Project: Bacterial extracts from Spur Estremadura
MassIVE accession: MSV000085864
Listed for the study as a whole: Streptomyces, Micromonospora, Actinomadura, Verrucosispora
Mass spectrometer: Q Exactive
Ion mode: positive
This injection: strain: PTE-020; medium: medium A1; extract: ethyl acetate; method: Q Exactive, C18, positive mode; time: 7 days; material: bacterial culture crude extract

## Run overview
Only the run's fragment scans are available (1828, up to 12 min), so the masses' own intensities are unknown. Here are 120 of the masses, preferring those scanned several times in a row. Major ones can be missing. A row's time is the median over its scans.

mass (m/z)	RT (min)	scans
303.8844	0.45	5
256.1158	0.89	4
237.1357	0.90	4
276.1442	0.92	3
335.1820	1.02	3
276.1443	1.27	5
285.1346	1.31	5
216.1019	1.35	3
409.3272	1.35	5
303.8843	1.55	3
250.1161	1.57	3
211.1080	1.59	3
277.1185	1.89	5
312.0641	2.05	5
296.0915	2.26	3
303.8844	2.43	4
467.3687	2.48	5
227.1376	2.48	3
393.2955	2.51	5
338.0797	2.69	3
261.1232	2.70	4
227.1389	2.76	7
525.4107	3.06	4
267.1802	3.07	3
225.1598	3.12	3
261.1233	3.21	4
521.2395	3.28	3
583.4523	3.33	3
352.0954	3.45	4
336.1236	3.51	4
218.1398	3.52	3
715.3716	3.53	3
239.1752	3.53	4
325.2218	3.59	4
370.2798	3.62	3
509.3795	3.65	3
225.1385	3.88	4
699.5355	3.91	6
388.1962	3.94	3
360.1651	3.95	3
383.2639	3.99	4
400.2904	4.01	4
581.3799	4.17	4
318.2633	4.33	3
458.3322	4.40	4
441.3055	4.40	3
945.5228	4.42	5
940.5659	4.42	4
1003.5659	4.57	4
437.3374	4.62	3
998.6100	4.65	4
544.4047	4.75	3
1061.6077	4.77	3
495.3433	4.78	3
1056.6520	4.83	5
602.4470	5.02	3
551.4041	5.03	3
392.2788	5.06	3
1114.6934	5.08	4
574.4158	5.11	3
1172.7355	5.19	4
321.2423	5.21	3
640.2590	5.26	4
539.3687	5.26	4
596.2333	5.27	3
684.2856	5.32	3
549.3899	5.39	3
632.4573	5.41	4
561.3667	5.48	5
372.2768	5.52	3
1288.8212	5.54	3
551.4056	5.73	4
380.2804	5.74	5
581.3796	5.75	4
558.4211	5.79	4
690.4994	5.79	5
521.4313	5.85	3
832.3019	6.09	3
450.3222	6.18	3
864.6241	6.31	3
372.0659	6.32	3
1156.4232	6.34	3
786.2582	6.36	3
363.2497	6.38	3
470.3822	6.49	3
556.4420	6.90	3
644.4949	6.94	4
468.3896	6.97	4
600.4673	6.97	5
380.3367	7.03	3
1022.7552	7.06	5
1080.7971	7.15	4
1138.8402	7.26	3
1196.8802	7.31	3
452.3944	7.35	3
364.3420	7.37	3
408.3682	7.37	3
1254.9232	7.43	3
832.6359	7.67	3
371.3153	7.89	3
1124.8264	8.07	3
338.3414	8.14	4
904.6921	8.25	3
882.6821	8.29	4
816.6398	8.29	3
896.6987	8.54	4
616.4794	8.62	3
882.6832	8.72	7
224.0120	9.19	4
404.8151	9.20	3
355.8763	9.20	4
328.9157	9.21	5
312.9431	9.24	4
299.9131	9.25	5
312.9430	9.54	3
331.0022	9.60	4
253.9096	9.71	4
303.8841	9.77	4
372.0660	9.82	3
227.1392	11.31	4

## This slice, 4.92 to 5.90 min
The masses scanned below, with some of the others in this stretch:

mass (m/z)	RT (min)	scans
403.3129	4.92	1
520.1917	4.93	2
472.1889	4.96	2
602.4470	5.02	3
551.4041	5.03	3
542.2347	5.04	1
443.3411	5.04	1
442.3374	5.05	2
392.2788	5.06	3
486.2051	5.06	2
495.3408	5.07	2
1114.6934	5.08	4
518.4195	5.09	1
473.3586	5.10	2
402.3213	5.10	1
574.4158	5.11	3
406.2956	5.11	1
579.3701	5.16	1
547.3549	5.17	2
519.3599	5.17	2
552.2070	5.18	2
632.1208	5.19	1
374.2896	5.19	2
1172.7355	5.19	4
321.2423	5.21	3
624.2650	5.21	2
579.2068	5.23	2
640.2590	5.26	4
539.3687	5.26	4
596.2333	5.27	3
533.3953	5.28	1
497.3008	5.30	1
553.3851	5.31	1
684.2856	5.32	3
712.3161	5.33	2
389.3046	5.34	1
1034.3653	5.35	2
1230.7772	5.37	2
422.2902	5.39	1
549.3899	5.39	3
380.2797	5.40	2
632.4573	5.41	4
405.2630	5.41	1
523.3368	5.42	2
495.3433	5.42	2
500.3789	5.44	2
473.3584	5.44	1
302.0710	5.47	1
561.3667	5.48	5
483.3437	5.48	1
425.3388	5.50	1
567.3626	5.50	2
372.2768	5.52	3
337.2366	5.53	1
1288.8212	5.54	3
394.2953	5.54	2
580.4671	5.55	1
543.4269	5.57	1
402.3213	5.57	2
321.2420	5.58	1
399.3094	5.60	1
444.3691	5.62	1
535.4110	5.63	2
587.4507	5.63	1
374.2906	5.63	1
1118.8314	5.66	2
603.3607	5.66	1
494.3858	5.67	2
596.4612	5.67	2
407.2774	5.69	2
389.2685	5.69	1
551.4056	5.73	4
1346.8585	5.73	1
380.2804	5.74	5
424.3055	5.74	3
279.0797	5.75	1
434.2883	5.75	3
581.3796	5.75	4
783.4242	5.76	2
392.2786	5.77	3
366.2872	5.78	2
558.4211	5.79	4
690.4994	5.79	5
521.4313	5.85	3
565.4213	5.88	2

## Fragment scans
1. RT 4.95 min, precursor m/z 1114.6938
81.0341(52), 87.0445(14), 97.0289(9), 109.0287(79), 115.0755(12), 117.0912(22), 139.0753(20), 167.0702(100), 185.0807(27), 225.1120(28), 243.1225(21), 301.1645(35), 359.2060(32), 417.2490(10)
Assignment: Small ions: 117.0912 C6H13O2+, 115.0755 C6H11O2+, 109.0287 C6H5O2+, 97.0289 C5H5O2+, 87.0445 C4H7O2+, 81.0341 C5H5O+. Formula: undetermined. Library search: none.

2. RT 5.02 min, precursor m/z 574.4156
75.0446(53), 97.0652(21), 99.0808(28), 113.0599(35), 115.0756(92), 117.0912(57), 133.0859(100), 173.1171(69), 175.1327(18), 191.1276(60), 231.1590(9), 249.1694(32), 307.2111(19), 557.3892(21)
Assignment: Ion C27H60NO11+, likely [M+NH4]+ of C27H56O11; structure open. (p = 0.93).
Peak assignments:
  m/z 557.3892 C27H57O11+ (NH3 lost)
  m/z 307.2111 C15H31O6+
  m/z 249.1694 C12H25O5+
  m/z 231.1590 C12H23O4+
  m/z 191.1276 C9H19O4+
  m/z 175.1327 C9H19O3+
  m/z 173.1171 C9H17O3+
  m/z 133.0859 C6H13O3+
  m/z 117.0912 C6H13O2+
  m/z 115.0756 C6H11O2+
  m/z 113.0599 C6H9O2+
  m/z 99.0808 C6H11O+
  m/z 97.0652 C6H9O+
  m/z 75.0446 C3H7O2+

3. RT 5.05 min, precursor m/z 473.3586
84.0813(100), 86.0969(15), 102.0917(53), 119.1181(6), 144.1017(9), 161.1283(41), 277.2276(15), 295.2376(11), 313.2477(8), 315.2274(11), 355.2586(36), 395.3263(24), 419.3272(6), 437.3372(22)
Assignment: Ion C25H49N2O6+, likely [M+H]+ of C25H48N2O6; structure open. (p = 0.75).
Peak assignments:
  m/z 437.3372 C25H45N2O4+ (2 H2O lost)
  m/z 419.3272 C25H43N2O3+ (3 H2O lost)
  m/z 395.3263 C23H43N2O3+ (C2H6O3 lost)
  m/z 355.2586 C19H35N2O4+ (C6H14O2 lost)
  m/z 315.2274 C16H31N2O4+ (C9H18O2 lost)
  m/z 313.2477 C17H33N2O3+ (C8H16O3 lost)
  m/z 295.2376 C17H31N2O2+ (C8H18O4 lost)
  m/z 161.1283 C7H17N2O2+
  m/z 144.1017 C7H14NO2+
  m/z 119.1181 C5H15N2O+
  m/z 102.0917 C5H12NO+
  m/z 86.0969 C5H12N+
  m/z 84.0813 C5H10N+

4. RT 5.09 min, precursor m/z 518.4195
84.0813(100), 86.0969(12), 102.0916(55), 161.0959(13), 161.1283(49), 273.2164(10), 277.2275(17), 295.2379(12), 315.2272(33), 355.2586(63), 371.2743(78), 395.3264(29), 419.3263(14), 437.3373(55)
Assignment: Small ions: 102.0916 C5H12NO+, 86.0969 C5H12N+, 84.0813 C5H10N+. Often a marker: 84.0813 (lysine or pipecolate immonium); isomers are possible. Formula: undetermined. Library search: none.

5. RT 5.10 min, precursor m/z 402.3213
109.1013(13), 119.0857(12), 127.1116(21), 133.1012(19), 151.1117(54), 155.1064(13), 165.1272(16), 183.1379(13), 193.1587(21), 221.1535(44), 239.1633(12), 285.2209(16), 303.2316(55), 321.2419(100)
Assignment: The ion is C22H44NO5+. This scan alone may not settle the call. (p = 0.96).
Peak assignments:
  m/z 321.2419 C20H33O3+
  m/z 303.2316 C20H31O2+
  m/z 285.2209 C20H29O+
  m/z 221.1535 C14H21O2+
  m/z 193.1587 C13H21O+
  m/z 183.1379 C11H19O2+
  m/z 165.1272 C11H17O+
  m/z 155.1064 C9H15O2+
  m/z 151.1117 C10H15O+
  m/z 133.1012 C10H13+
  m/z 127.1116 C8H15O+
  m/z 119.0857 C9H11+
  m/z 109.1013 C8H13+

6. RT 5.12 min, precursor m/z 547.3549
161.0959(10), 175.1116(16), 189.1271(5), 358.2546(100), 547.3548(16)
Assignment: Tentative formulas, best first: C31H51N2O4S+, score 0.22. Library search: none.

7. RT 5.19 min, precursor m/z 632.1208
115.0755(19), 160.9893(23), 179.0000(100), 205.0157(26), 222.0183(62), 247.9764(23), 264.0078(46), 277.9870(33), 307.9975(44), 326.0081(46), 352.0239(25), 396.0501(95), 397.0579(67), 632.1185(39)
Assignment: Small ions: 115.0755 C6H11O2+. Formula: undetermined. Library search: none.

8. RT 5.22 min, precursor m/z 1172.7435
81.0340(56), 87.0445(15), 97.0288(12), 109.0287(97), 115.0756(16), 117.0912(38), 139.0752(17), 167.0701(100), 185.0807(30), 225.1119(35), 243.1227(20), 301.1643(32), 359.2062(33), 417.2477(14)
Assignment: Small ions: 117.0912 C6H13O2+, 115.0756 C6H11O2+, 109.0287 C6H5O2+, 97.0288 C5H5O2+, 87.0445 C4H7O2+, 81.0340 C5H5O+. Formula: undetermined. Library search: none.

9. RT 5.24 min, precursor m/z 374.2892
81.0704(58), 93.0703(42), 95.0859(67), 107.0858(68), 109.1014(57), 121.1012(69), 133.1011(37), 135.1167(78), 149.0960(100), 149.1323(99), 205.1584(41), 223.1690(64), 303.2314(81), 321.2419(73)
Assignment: Ion formula probably C20H40NO5+. (p = 0.83).
Peak assignments:
  m/z 321.2419 C20H33O3+ (2 H2O + NH3 lost)
  m/z 303.2314 C20H31O2+
  m/z 205.1584 C14H21O+
  m/z 149.1323 C11H17+
  m/z 149.0960 C10H13O+
  m/z 135.1167 C10H15+
  m/z 133.1011 C10H13+
  m/z 121.1012 C9H13+
  m/z 109.1014 C8H13+
  m/z 107.0858 C8H11+
  m/z 95.0859 C7H11+
  m/z 93.0703 C7H9+
  m/z 81.0704 C6H9+

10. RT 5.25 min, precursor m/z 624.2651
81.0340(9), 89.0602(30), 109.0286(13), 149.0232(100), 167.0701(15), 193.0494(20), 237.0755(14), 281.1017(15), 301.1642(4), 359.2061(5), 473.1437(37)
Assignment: Ion C30H42NO13+, likely [M+NH4]+ of C30H38O13; structure open. (p = 0.83).
Peak assignments:
  m/z 359.2061 C18H31O7+
  m/z 301.1642 C15H25O6+
  m/z 281.1017 C14H17O6+
  m/z 237.0755 C12H13O5+
  m/z 193.0494 C10H9O4+
  m/z 167.0701 C9H11O3+
  m/z 149.0232 C8H5O3+
  m/z 109.0286 C6H5O2+
  m/z 89.0602 C4H9O2+
  m/z 81.0340 C5H5O+

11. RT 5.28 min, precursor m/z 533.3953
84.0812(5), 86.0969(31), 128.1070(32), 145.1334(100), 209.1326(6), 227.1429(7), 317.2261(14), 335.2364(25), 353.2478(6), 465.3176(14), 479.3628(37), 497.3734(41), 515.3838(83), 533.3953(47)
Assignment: Ion C31H53N2O5+, likely [M+H]+ of C31H52N2O5; structure open. (p = 0.88). Likely class: Steroids and steroid derivatives.
Structure candidates for C31H52N2O5 [M+H]+, most likely first:
  CC(=O)NCCCCCNC(=O)CCC(C)C1CCC2C3C(=O)CC4CC(O)CCC4(C)C3CC(O)C12C (in silico), p=0.19
  none of these, p=0.81
Peak assignments:
  m/z 533.3953 C31H53N2O5+ precursor
  m/z 515.3838 C31H51N2O4+ (H2O lost)
  m/z 497.3734 C31H49N2O3+ (2 H2O lost)
  m/z 479.3628 C31H47N2O2+ (3 H2O lost)
  m/z 227.1429 C16H19O+
  m/z 209.1326 C16H17+
  m/z 145.1334 C7H17N2O+
  m/z 128.1070 C7H14NO+
  m/z 86.0969 C5H12N+
  m/z 84.0812 C5H10N+

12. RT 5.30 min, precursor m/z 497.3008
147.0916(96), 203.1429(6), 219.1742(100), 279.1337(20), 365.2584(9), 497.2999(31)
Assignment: Ion formula probably C29H41N2O5+. (p = 0.88).
Peak assignments:
  m/z 497.2999 C29H41N2O5+ precursor
  m/z 365.2584 C24H33N2O+ (C5H8O4 lost)
  m/z 279.1337 C14H19N2O4+
  m/z 219.1742 C15H23O+
  m/z 203.1429 C14H19O+
  m/z 147.0916 C9H11N2+

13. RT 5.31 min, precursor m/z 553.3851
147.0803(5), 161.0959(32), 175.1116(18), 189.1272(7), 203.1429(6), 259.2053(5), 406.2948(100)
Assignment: Tentative formulas, best first: C30H53N2O7+, score 0.53. If C30H53N2O7+: fragment formulas: 406.2948 C24H40NO4+, 259.2053 C18H27O+, 203.1429 C14H19O+, 189.1272 C13H17O+, 175.1116 C12H15O+, 161.0959 C11H13O+, 147.0803 C10H11O+. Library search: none.

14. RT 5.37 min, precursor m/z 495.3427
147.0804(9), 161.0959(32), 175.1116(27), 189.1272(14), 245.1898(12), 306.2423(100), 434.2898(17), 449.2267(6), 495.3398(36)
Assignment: Tentative formulas, best first: C27H47N2O6+, score 0.44. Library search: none.

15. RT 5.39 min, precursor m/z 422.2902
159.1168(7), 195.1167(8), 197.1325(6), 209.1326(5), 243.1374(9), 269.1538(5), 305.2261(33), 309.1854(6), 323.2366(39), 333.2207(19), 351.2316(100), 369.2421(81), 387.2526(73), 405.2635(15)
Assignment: [M+NH4]+ of C24H36O5; a weak lead is 3a-7,12-diketo-cholanic-acid, CC(CCC(=O)O)C1CCC2C3C(=O)CC4CC(O)CCC4(C)C3CC(=O)C12C or something close to it. (p = 0.69). Likely class: Steroids and steroid derivatives.
Structure candidates for C24H36O5 [M+NH4]+, most likely first:
  3a-7,12-diketo-cholanic-acid, CC(CCC(=O)O)C1CCC2C3C(=O)CC4CC(O)CCC4(C)C3CC(=O)C12C, p=0.46
  none of these, p=0.54
Peak assignments:
  m/z 405.2635 C24H37O5+ (NH3 lost)
  m/z 387.2526 C24H35O4+ (H2O + NH3 lost)
  m/z 369.2421 C24H33O3+ (2 H2O + NH3 lost)
  m/z 351.2316 C24H31O2+
  m/z 333.2207 C24H29O+
  m/z 323.2366 C23H31O+
  m/z 309.1854 C21H25O2+
  m/z 305.2261 C23H29+
  m/z 209.1326 C16H17+
  m/z 197.1325 C15H17+
  m/z 195.1167 C15H15+
  m/z 159.1168 C12H15+

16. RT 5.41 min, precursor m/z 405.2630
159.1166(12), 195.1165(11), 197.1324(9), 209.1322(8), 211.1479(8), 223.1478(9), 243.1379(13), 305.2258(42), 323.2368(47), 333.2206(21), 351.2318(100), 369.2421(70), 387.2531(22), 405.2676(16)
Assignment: Appears at about the same time as scan 15, and together they fit one molecule, C24H36O5, as [M+NH4]+ there and [M+H]+ here. Level 2: 3a-7,12-diketo-cholanic-acid | C24H36O5 | [M+H]+ | CC(CCC(=O)O)C1CCC2C3C(=O)CC4CC(O)CCC4(C)C3CC(=O)C12C. Class: Lipids and lipid-like molecules > Steroids and steroid derivatives.
Peak assignments:
  m/z 405.2676 C24H37O5+ precursor
  m/z 387.2531 C24H35O4+ (H2O lost)
  m/z 369.2421 C24H33O3+ (2 H2O lost)
  m/z 351.2318 C24H31O2+ (3 H2O lost)
  m/z 323.2368 C23H31O+
  m/z 305.2258 C23H29+
  m/z 243.1379 C16H19O2+ (C8H18O3 lost)
  m/z 211.1479 C16H19+ (C8H18O5 lost)
  m/z 209.1322 C16H17+
  m/z 197.1324 C15H17+
  m/z 195.1165 C15H15+
  m/z 159.1166 C12H15+

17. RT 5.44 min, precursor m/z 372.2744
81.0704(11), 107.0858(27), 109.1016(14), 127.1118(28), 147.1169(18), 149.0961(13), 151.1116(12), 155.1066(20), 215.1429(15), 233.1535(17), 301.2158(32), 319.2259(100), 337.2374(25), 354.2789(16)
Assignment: Ion C20H38NO5+, likely [M+NH4]+ of C20H34O5; structure open. (p = 0.90).
Peak assignments:
  m/z 337.2374 C20H33O4+ (H2O + NH3 lost)
  m/z 319.2259 C20H31O3+ (2 H2O + NH3 lost)
  m/z 301.2158 C20H29O2+
  m/z 155.1066 C9H15O2+
  m/z 151.1116 C10H15O+
  m/z 149.0961 C10H13O+
  m/z 147.1169 C11H15+
  m/z 127.1118 C8H15O+
  m/z 109.1016 C8H13+
  m/z 107.0858 C8H11+
  m/z 81.0704 C6H9+

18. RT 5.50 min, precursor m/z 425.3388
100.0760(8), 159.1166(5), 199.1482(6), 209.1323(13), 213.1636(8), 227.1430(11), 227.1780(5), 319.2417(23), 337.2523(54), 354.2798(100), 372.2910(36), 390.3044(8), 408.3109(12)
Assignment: [M+NH4]+ of C24H41NO4; best candidate, uncertain: CC(CCC(N)=O)C1CCC2C3C(O)CC4CC(O)CCC4(C)C3CC(O)C12C. (p = 0.57).
Structure candidates for C24H41NO4 [M+NH4]+, most likely first:
  CC(CCC(N)=O)C1CCC2C3C(O)CC4CC(O)CCC4(C)C3CC(O)C12C, p=0.57
  none of these, p=0.43
Peak assignments:
  m/z 408.3109 C24H42NO4+ (NH3 lost)
  m/z 372.2910 C24H38NO2+ (2 H2O + NH3 lost)
  m/z 354.2798 C24H36NO+
  m/z 227.1430 C16H19O+
  m/z 213.1636 C16H21+
  m/z 209.1323 C16H17+
  m/z 199.1482 C15H19+
  m/z 159.1166 C12H15+
  m/z 100.0760 C5H10NO+

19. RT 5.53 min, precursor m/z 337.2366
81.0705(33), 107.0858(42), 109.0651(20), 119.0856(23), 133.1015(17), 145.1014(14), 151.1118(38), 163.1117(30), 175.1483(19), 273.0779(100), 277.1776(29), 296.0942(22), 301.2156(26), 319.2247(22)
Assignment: The ion is C20H33O4+. (p = 0.99).
Peak assignments:
  m/z 301.2156 C20H29O2+ (2 H2O lost)
  m/z 175.1483 C13H19+ (C7H14O4 lost)
  m/z 163.1117 C11H15O+ (C9H18O3 lost)
  m/z 151.1118 C10H15O+ (C10H18O3 lost)
  m/z 145.1014 C11H13+ (C9H20O4 lost)
  m/z 133.1015 C10H13+
  m/z 119.0856 C9H11+
  m/z 109.0651 C7H9O+
  m/z 107.0858 C8H11+
  m/z 81.0705 C6H9+

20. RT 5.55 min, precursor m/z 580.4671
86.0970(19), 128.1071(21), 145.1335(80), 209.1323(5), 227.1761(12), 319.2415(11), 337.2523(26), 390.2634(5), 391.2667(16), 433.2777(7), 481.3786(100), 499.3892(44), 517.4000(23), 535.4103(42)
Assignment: Ion C33H62N3O5+, likely [M+NH4]+ of C33H58N2O5; structure open. (p = 0.88). Likely class: Steroids and steroid derivatives.
Structure candidates for C33H58N2O5 [M+NH4]+, most likely first:
  CCCC(=O)NCCCCCNC(=O)CCC(C)C1CCC2C3C(O)CC4CC(O)CCC4(C)C3CC(O)C12C (in silico), p=0.15
  none of these, p=0.85
Peak assignments:
  m/z 535.4103 C31H55N2O5+ (C2H7N lost)
  m/z 517.4000 C31H53N2O4+
  m/z 499.3892 C31H51N2O3+
  m/z 481.3786 C31H49N2O2+
  m/z 319.2415 C24H31+
  m/z 227.1761 C12H23N2O2+
  m/z 209.1323 C16H17+
  m/z 145.1335 C7H17N2O+
  m/z 128.1071 C7H14NO+
  m/z 86.0970 C5H12N+

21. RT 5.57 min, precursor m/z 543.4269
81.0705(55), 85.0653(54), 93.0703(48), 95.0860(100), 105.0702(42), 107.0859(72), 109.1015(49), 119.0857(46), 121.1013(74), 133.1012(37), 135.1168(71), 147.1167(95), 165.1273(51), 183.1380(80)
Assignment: Tentative formulas, best first: C31H59O7+, score 0.58. If right, neutral C31H58O7, [M+H]+. If C31H59O7+: fragment formulas: 183.1380 C11H19O2+, 165.1273 C11H17O+, 147.1167 C11H15+, 135.1168 C10H15+, 133.1012 C10H13+, 121.1013 C9H13+, 119.0857 C9H11+, 109.1015 C8H13+, 107.0859 C8H11+, 105.0702 C8H9+, 95.0860 C7H11+, 93.0703 C7H9+, 85.0653 C5H9O+, 81.0705 C6H9+. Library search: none.

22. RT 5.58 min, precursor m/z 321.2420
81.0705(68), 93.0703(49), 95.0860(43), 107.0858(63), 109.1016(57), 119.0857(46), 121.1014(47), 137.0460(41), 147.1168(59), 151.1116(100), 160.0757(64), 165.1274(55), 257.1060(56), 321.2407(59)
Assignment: Ion C20H33O3+, likely [M+H]+ of C20H32O3; structure open. (p = 0.84).
Structure candidates for C20H32O3 [M+H]+, most likely first:
  Isocupressic acid, C=C1CCC2C(C)(C(=O)O)CCCC2(C)C1CCC(C)=CCO, p=0.07
  CC1(O)CC23CCC4C(C)(C(=O)O)CCCC4(C)C2CCC1C3, p=0.05
  6-Oxocativic acid, CC1=CC(=O)C2C(C)(C)CCCC2(C)C1CCC(C)CC(=O)O, p=0.04
  none of these, p=0.84
Peak assignments:
  m/z 321.2407 C20H33O3+ precursor
  m/z 165.1274 C11H17O+ (C9H16O2 lost)
  m/z 151.1116 C10H15O+ (C10H18O2 lost)
  m/z 147.1168 C11H15+ (C9H18O3 lost)
  m/z 121.1014 C9H13+
  m/z 119.0857 C9H11+
  m/z 109.1016 C8H13+
  m/z 107.0858 C8H11+
  m/z 95.0860 C7H11+
  m/z 93.0703 C7H9+
  m/z 81.0705 C6H9+

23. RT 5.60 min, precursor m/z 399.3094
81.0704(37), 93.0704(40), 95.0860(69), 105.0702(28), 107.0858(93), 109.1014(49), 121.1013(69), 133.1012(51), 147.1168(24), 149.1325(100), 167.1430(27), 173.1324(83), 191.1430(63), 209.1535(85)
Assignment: Tentative formulas, best first: C23H43O5+, score 0.84. If right, neutral C23H42O5, [M+H]+. If C23H43O5+: fragments: 209.1535 C13H21O2+, 191.1430 C13H19O+, 173.1324 C13H17+, 167.1430 C11H19O+, 149.1325 C11H17+, 147.1168 C11H15+, 133.1012 C10H13+, 121.1013 C9H13+, 109.1014 C8H13+, 107.0858 C8H11+, 105.0702 C8H9+, 95.0860 C7H11+, 93.0704 C7H9+, 81.0704 C6H9+. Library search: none.

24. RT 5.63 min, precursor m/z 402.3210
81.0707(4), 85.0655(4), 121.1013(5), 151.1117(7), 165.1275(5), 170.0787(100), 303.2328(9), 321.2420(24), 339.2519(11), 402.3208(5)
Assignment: Ion formula probably C22H44NO5+. Some main peaks are unassigned, so the spectrum may be mixed.

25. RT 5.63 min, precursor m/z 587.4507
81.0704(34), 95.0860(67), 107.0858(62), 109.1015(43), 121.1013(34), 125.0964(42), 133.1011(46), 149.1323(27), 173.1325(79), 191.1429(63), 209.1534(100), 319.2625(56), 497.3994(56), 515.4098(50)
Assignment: Ion C33H63O8+, likely [M+H]+ of C33H62O8; structure open. (p = 0.75).
Structure candidates for C33H62O8 [M+H]+, most likely first:
  PM-toxin B, CCCCCC(O)CC(=O)CCCCCC(O)CC(=O)CCCCCC(O)CC(=O)CCCCCC(O)CC(C)O, p=0.43
  5,13,21,29,31-pentahydroxytritriacontane-7,15,23-trione, CCCCC(O)CC(=O)CCCCCC(O)CC(=O)CCCCCC(O)CC(=O)CCCCCC(O)CC(O)CC, p=0.09
  none of these, p=0.48
Peak assignments:
  m/z 515.4098 C33H55O4+
  m/z 497.3994 C33H53O3+
  m/z 319.2625 C21H35O2+
  m/z 209.1534 C13H21O2+
  m/z 191.1429 C13H19O+
  m/z 173.1325 C13H17+
  m/z 149.1323 C11H17+
  m/z 133.1011 C10H13+
  m/z 125.0964 C8H13O+
  m/z 121.1013 C9H13+
  m/z 109.1015 C8H13+
  m/z 107.0858 C8H11+
  m/z 95.0860 C7H11+
  m/z 81.0704 C6H9+

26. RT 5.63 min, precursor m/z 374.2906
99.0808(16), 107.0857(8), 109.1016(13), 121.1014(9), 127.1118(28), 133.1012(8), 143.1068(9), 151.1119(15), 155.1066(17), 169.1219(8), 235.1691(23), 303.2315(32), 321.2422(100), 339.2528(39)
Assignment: Ion C20H40NO5+, likely [M+NH4]+ of C20H36O5; structure open. (p = 0.87). Likely class: Prenol lipids.
Peak assignments:
  m/z 339.2528 C20H35O4+ (H2O + NH3 lost)
  m/z 321.2422 C20H33O3+ (2 H2O + NH3 lost)
  m/z 303.2315 C20H31O2+
  m/z 169.1219 C10H17O2+
  m/z 155.1066 C9H15O2+
  m/z 151.1119 C10H15O+
  m/z 143.1068 C8H15O2+
  m/z 133.1012 C10H13+
  m/z 127.1118 C8H15O+
  m/z 121.1014 C9H13+
  m/z 109.1016 C8H13+
  m/z 107.0857 C8H11+
  m/z 99.0808 C6H11O+

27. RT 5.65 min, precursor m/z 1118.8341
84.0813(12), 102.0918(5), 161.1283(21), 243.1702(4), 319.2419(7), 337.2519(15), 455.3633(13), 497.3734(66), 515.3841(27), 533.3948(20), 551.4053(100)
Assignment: The ion is C62H112N5O12+. (p = 0.93). Likely class: Steroids and steroid derivatives. Another ion of the same compound would help confirm this.
Peak assignments:
  m/z 515.3841 C31H51N2O4+
  m/z 497.3734 C31H49N2O3+
  m/z 455.3633 C29H47N2O2+
  m/z 337.2519 C24H33O+
  m/z 319.2419 C24H31+
  m/z 243.1702 C12H23N2O3+
  m/z 161.1283 C7H17N2O2+
  m/z 102.0918 C5H12NO+
  m/z 84.0813 C5H10N+

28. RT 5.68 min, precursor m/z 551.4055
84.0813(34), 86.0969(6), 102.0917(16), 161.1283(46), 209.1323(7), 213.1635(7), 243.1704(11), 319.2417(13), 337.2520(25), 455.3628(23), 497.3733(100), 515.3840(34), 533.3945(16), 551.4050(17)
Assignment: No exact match. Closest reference: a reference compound, CC(CCC(=O)OCC(C)(C)N)C1CCC2C3C(O)CC4CC(O)CCC4(C)C3CC(O)C12C ([M+H]+ 480.3684), shifted by +71.0371 (+C3H5NO). Likely C31H54N2O6, observed as [M+H]+. Treat the relationship as a lead only.
Peak assignments:
  m/z 551.4050 C31H55N2O6+ precursor
  m/z 533.3945 C31H53N2O5+ (H2O lost)
  m/z 515.3840 C31H51N2O4+ (2 H2O lost)
  m/z 497.3733 C31H49N2O3+ (3 H2O lost)
  m/z 243.1704 C12H23N2O3+
  m/z 213.1635 C16H21+
  m/z 209.1323 C16H17+
  m/z 161.1283 C7H17N2O2+

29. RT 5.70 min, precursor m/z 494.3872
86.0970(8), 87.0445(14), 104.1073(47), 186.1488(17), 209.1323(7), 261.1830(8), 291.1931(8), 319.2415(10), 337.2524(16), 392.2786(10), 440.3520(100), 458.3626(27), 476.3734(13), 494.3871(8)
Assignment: Ion C29H52NO5+, likely [M+H]+ of C29H51NO5; structure open. (p = 0.96). Likely class: Steroids and steroid derivatives.
Structure candidates for C29H51NO5 [M+H]+, most likely first:
  CC(CCC(=O)NCCCCCO)C1CCC2C3C(O)CC4CC(O)CCC4(C)C3CC(O)C12C (in silico), p=0.13
  CC(CCC(=O)OCCCCCN)C1CCC2C3C(O)CC4CC(O)CCC4(C)C3CC(O)C12C (in silico), p=0.03
  none of these, p=0.84
Peak assignments:
  m/z 494.3871 C29H52NO5+ precursor
  m/z 476.3734 C29H50NO4+ (H2O lost)
  m/z 458.3626 C29H48NO3+ (2 H2O lost)
  m/z 440.3520 C29H46NO2+ (3 H2O lost)
  m/z 392.2786 C23H38NO4+ (C6H14O lost)
  m/z 209.1323 C16H17+
  m/z 186.1488 C10H20NO2+
  m/z 104.1073 C5H14NO+
  m/z 87.0445 C4H7O2+
  m/z 86.0970 C5H12N+

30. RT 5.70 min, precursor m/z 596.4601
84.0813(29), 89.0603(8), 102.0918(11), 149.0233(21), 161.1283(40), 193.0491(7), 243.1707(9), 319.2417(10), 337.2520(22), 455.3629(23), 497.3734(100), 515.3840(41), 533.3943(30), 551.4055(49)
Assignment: Ion C33H62N3O6+, likely [M+NH4]+ of C33H58N2O6; structure open. (p = 0.82). Likely class: Steroids and steroid derivatives.
Peak assignments:
  m/z 551.4055 C31H55N2O6+ (C2H7N lost)
  m/z 533.3943 C31H53N2O5+
  m/z 515.3840 C31H51N2O4+
  m/z 497.3734 C31H49N2O3+
  m/z 319.2417 C24H31+
  m/z 243.1707 C12H23N2O3+
  m/z 193.0491 C10H9O4+
  m/z 161.1283 C7H17N2O2+
  m/z 149.0233 C8H5O3+
  m/z 102.0918 C5H12NO+
  m/z 84.0813 C5H10N+

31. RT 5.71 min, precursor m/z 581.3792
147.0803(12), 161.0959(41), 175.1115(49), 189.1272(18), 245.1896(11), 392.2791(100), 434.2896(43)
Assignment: Tentative formulas, best first: C31H53N2O8+, score 0.35. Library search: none.

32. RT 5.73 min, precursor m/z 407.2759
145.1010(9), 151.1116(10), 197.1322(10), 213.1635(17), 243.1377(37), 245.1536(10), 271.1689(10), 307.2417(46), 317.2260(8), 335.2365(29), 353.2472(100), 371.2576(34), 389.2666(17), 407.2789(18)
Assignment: [M+H]+ of C24H38O5; best candidate, uncertain: 3-alpha-7-beta-12-keto, CC(CCC(=O)O)C1CCC2C3C(O)CC4CC(O)CCC4(C)C3CC(=O)C12C. (p = 0.65). Likely class: Steroids and steroid derivatives.
Structure candidates for C24H38O5 [M+H]+, most likely first:
  3-alpha-7-beta-12-keto, CC(CCC(=O)O)C1CCC2C3C(O)CC4CC(O)CCC4(C)C3CC(=O)C12C, p=0.65
  CC(CCC(=O)O)C1CC(=O)C2C3CCC4CC(O)CCC4(C)C3CC(O)C12C, p=0.05
  none of these, p=0.30
Peak assignments:
  m/z 407.2789 C24H39O5+ precursor
  m/z 389.2666 C24H37O4+ (H2O lost)
  m/z 371.2576 C24H35O3+ (2 H2O lost)
  m/z 353.2472 C24H33O2+ (3 H2O lost)
  m/z 335.2365 C24H31O+
  m/z 317.2260 C24H29+
  m/z 307.2417 C23H31+
  m/z 245.1536 C16H21O2+ (C8H18O3 lost)
  m/z 213.1635 C16H21+ (C8H18O5 lost)
  m/z 197.1322 C15H17+
  m/z 151.1116 C10H15O+
  m/z 145.1010 C11H13+

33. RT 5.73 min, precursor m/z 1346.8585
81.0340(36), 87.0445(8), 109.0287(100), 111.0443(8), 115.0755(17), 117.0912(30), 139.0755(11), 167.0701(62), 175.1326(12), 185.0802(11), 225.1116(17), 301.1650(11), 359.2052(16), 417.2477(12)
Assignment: Small ions: 117.0912 C6H13O2+, 115.0755 C6H11O2+, 111.0443 C6H7O2+, 109.0287 C6H5O2+, 87.0445 C4H7O2+, 81.0340 C5H5O+. Formula: undetermined. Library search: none.

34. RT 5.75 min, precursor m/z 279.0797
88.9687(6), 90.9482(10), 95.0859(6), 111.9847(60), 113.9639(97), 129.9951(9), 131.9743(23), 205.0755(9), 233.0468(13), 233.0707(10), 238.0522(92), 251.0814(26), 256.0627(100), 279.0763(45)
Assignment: Reads as iron adduct ion (FeC12H19N2O2+). (p = 0.92)

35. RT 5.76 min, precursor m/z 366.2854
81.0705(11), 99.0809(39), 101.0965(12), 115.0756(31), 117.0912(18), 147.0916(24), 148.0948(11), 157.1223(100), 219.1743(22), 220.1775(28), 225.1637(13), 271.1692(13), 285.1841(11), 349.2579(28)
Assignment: Ion C18H40NO6+, likely [M+NH4]+ of C18H36O6; structure open. (p = 0.90).
Structure candidates for C18H36O6 [M+NH4]+, most likely first:
  C=CCOCC(C)OCC(C)OCC(C)OCC(C)OCC(C)O, p=0.16
  CC1COC(C)COC(C)COC(C)COC(C)COC(C)CO1, p=0.11
  1,5,9,13,17,21-hexaoxacyclotetracosane, C1COCCCOCCCOCCCOCCCOCCCOC1, p=0.07
  C=CCOC(C)COC(C)COC(C)COC(C)COC(C)CO, p=0.04
  none of these, p=0.62
Peak assignments:
  m/z 349.2579 C18H37O6+ (NH3 lost)
  m/z 219.1743 C15H23O+
  m/z 157.1223 C9H17O2+
  m/z 117.0912 C6H13O2+
  m/z 115.0756 C6H11O2+
  m/z 101.0965 C6H13O+
  m/z 99.0809 C6H11O+
  m/z 81.0705 C6H9+

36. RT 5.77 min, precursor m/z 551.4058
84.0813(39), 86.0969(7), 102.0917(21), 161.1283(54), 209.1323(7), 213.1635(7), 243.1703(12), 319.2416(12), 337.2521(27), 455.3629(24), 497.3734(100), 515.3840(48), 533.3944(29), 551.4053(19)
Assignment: Level 3: related to the [M+H]+ ion of a known compound, CC(CCC(=O)OCC(C)(C)N)C1CCC2C3C(O)CC4CC(O)CCC4(C)C3CC(O)C12C, with +C3H5NO (+71.0371 Da). Formula C31H54N2O6, [M+H]+. The formula is firmer than the structure.
Peak assignments:
  m/z 551.4053 C31H55N2O6+ precursor
  m/z 533.3944 C31H53N2O5+ (H2O lost)
  m/z 515.3840 C31H51N2O4+ (2 H2O lost)
  m/z 497.3734 C31H49N2O3+ (3 H2O lost)
  m/z 243.1703 C12H23N2O3+
  m/z 213.1635 C16H21+
  m/z 209.1323 C16H17+
  m/z 161.1283 C7H17N2O2+

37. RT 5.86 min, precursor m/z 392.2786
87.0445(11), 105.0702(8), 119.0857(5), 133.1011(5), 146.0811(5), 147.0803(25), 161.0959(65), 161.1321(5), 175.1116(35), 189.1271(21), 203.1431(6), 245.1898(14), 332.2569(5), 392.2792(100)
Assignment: Precursor ion composition C23H38NO4+; no structure assigned.
Peak assignments:
  m/z 392.2792 C23H38NO4+ precursor
  m/z 332.2569 C21H34NO2+ (C2H4O2 lost)
  m/z 245.1898 C17H25O+ (C6H13NO3 lost)
  m/z 203.1431 C14H19O+ (C9H19NO3 lost)
  m/z 189.1271 C13H17O+
  m/z 175.1116 C12H15O+
  m/z 161.1321 C12H17+
  m/z 161.0959 C11H13O+
  m/z 147.0803 C10H11O+
  m/z 146.0811 C6H12NO3+
  m/z 133.1011 C10H13+
  m/z 119.0857 C9H11+
  m/z 105.0702 C8H9+
  m/z 87.0445 C4H7O2+

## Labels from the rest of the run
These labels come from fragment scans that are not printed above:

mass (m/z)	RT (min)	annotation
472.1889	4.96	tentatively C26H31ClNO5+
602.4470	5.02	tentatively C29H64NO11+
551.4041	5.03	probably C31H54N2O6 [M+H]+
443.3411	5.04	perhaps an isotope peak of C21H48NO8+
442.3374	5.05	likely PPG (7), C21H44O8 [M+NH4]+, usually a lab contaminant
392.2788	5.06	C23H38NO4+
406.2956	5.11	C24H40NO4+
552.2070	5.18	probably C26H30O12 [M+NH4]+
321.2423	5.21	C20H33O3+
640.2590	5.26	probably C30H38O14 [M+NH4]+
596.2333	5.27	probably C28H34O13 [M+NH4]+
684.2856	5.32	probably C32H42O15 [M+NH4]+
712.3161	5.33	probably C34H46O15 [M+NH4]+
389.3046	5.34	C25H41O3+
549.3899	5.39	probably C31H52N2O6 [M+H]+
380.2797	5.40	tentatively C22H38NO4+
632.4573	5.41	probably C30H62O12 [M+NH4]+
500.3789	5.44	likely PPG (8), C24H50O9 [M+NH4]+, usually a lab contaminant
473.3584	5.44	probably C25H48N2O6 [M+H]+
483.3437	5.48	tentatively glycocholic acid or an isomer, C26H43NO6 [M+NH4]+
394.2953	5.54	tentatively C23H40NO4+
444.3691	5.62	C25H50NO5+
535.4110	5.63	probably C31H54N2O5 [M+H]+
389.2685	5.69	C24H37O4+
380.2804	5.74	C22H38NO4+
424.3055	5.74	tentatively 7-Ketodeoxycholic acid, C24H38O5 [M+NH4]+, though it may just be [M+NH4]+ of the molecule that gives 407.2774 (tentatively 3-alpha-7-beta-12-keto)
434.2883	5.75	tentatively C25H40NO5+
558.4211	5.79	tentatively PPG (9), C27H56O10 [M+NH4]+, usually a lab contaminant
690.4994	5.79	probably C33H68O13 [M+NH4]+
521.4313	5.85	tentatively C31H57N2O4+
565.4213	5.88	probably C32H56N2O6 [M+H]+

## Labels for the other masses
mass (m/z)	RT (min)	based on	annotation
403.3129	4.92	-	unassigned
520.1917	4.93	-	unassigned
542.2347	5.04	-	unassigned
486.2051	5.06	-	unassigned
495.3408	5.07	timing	probably [M+Na]+ of the molecule that gives 473.3586 (C25H48N2O6)
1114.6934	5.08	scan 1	unassigned
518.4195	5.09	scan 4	unassigned
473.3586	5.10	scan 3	probably C25H48N2O6 [M+H]+
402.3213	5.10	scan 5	probably C22H44NO5+
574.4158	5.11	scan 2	probably C27H56O11 [M+NH4]+
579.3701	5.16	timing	probably [M+Na]+ of the molecule that gives 574.4158 (C27H56O11)
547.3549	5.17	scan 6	unassigned
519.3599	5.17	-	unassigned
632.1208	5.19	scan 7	unassigned
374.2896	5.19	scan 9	tentatively C20H40NO5+
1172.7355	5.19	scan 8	unassigned
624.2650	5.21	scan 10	probably C30H38O13 [M+NH4]+
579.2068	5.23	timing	probably [M+H]+ of the molecule that gives 596.2333 (C28H34O13)
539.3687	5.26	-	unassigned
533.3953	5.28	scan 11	probably C31H52N2O5 [M+H]+
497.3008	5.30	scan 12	tentatively C29H41N2O5+
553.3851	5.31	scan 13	unassigned
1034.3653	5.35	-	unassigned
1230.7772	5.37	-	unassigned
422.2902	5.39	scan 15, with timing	probably [M+NH4]+ of the molecule that gives 405.2630 (putatively 3a-7,12-diketo-cholanic-acid)
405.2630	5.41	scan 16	putatively 3a-7,12-diketo-cholanic-acid, C24H36O5 [M+H]+
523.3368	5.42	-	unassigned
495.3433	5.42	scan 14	unassigned
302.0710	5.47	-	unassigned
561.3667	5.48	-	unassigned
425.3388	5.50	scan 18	tentatively CC(CCC(N)=O)C1CCC2C3C(O)CC4CC(O)CCC4(C)C3CC(O)C12C, C24H41NO4 [M+NH4]+
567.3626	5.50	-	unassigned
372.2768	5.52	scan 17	probably C20H34O5 [M+NH4]+
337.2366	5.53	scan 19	C20H33O4+
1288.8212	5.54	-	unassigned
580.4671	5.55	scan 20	probably C33H58N2O5 [M+NH4]+
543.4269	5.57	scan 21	unassigned
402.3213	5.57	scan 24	tentatively C22H44NO5+ (the spectrum may be mixed)
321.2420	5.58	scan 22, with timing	probably [M+H-2H2O]+ of the molecule that gives 374.2906 (C20H36O5)
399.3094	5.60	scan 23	unassigned
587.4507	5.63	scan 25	probably C33H62O8 [M+H]+
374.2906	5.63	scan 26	probably C20H36O5 [M+NH4]+
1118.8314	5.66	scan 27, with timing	probably [2M+NH4]+ of the molecule that gives 551.4056 (C31H54N2O6)
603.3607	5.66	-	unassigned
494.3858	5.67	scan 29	probably C29H51NO5 [M+H]+
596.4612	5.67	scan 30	probably C33H58N2O6 [M+NH4]+
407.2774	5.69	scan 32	tentatively 3-alpha-7-beta-12-keto, C24H38O5 [M+H]+
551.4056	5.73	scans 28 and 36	probably C31H54N2O6 [M+H]+
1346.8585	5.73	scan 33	unassigned
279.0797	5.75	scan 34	probably an iron adduct ion
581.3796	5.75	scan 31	unassigned
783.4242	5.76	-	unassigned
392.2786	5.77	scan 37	C23H38NO4+
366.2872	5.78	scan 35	probably C18H36O6 [M+NH4]+

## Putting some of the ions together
- At 5.10 min, 2 masses probably come from one molecule, C25H48N2O6: 473.3586 [M+H]+ and 495.3408 [M+Na]+.
- At 5.11 min, 2 masses probably come from one molecule, C27H56O11: 574.4158 [M+NH4]+ and 579.3701 [M+Na]+.
- At 5.27 min, 2 masses probably come from one molecule, C28H34O13: 596.2333 [M+NH4]+ and 579.2068 [M+H]+.
- At 5.41 min, 2 masses probably come from one molecule, putatively 3a-7,12-diketo-cholanic-acid (C24H36O5): 405.2630 [M+H]+ and 422.2902 [M+NH4]+.
- At 5.63 min, 2 masses probably come from one molecule, C20H36O5: 374.2906 [M+NH4]+ and 321.2420 [M+H-2H2O]+.
- At 5.73 min, 2 masses probably come from one molecule, C31H54N2O6: 551.4056 [M+H]+ and 1118.8314 [2M+NH4]+.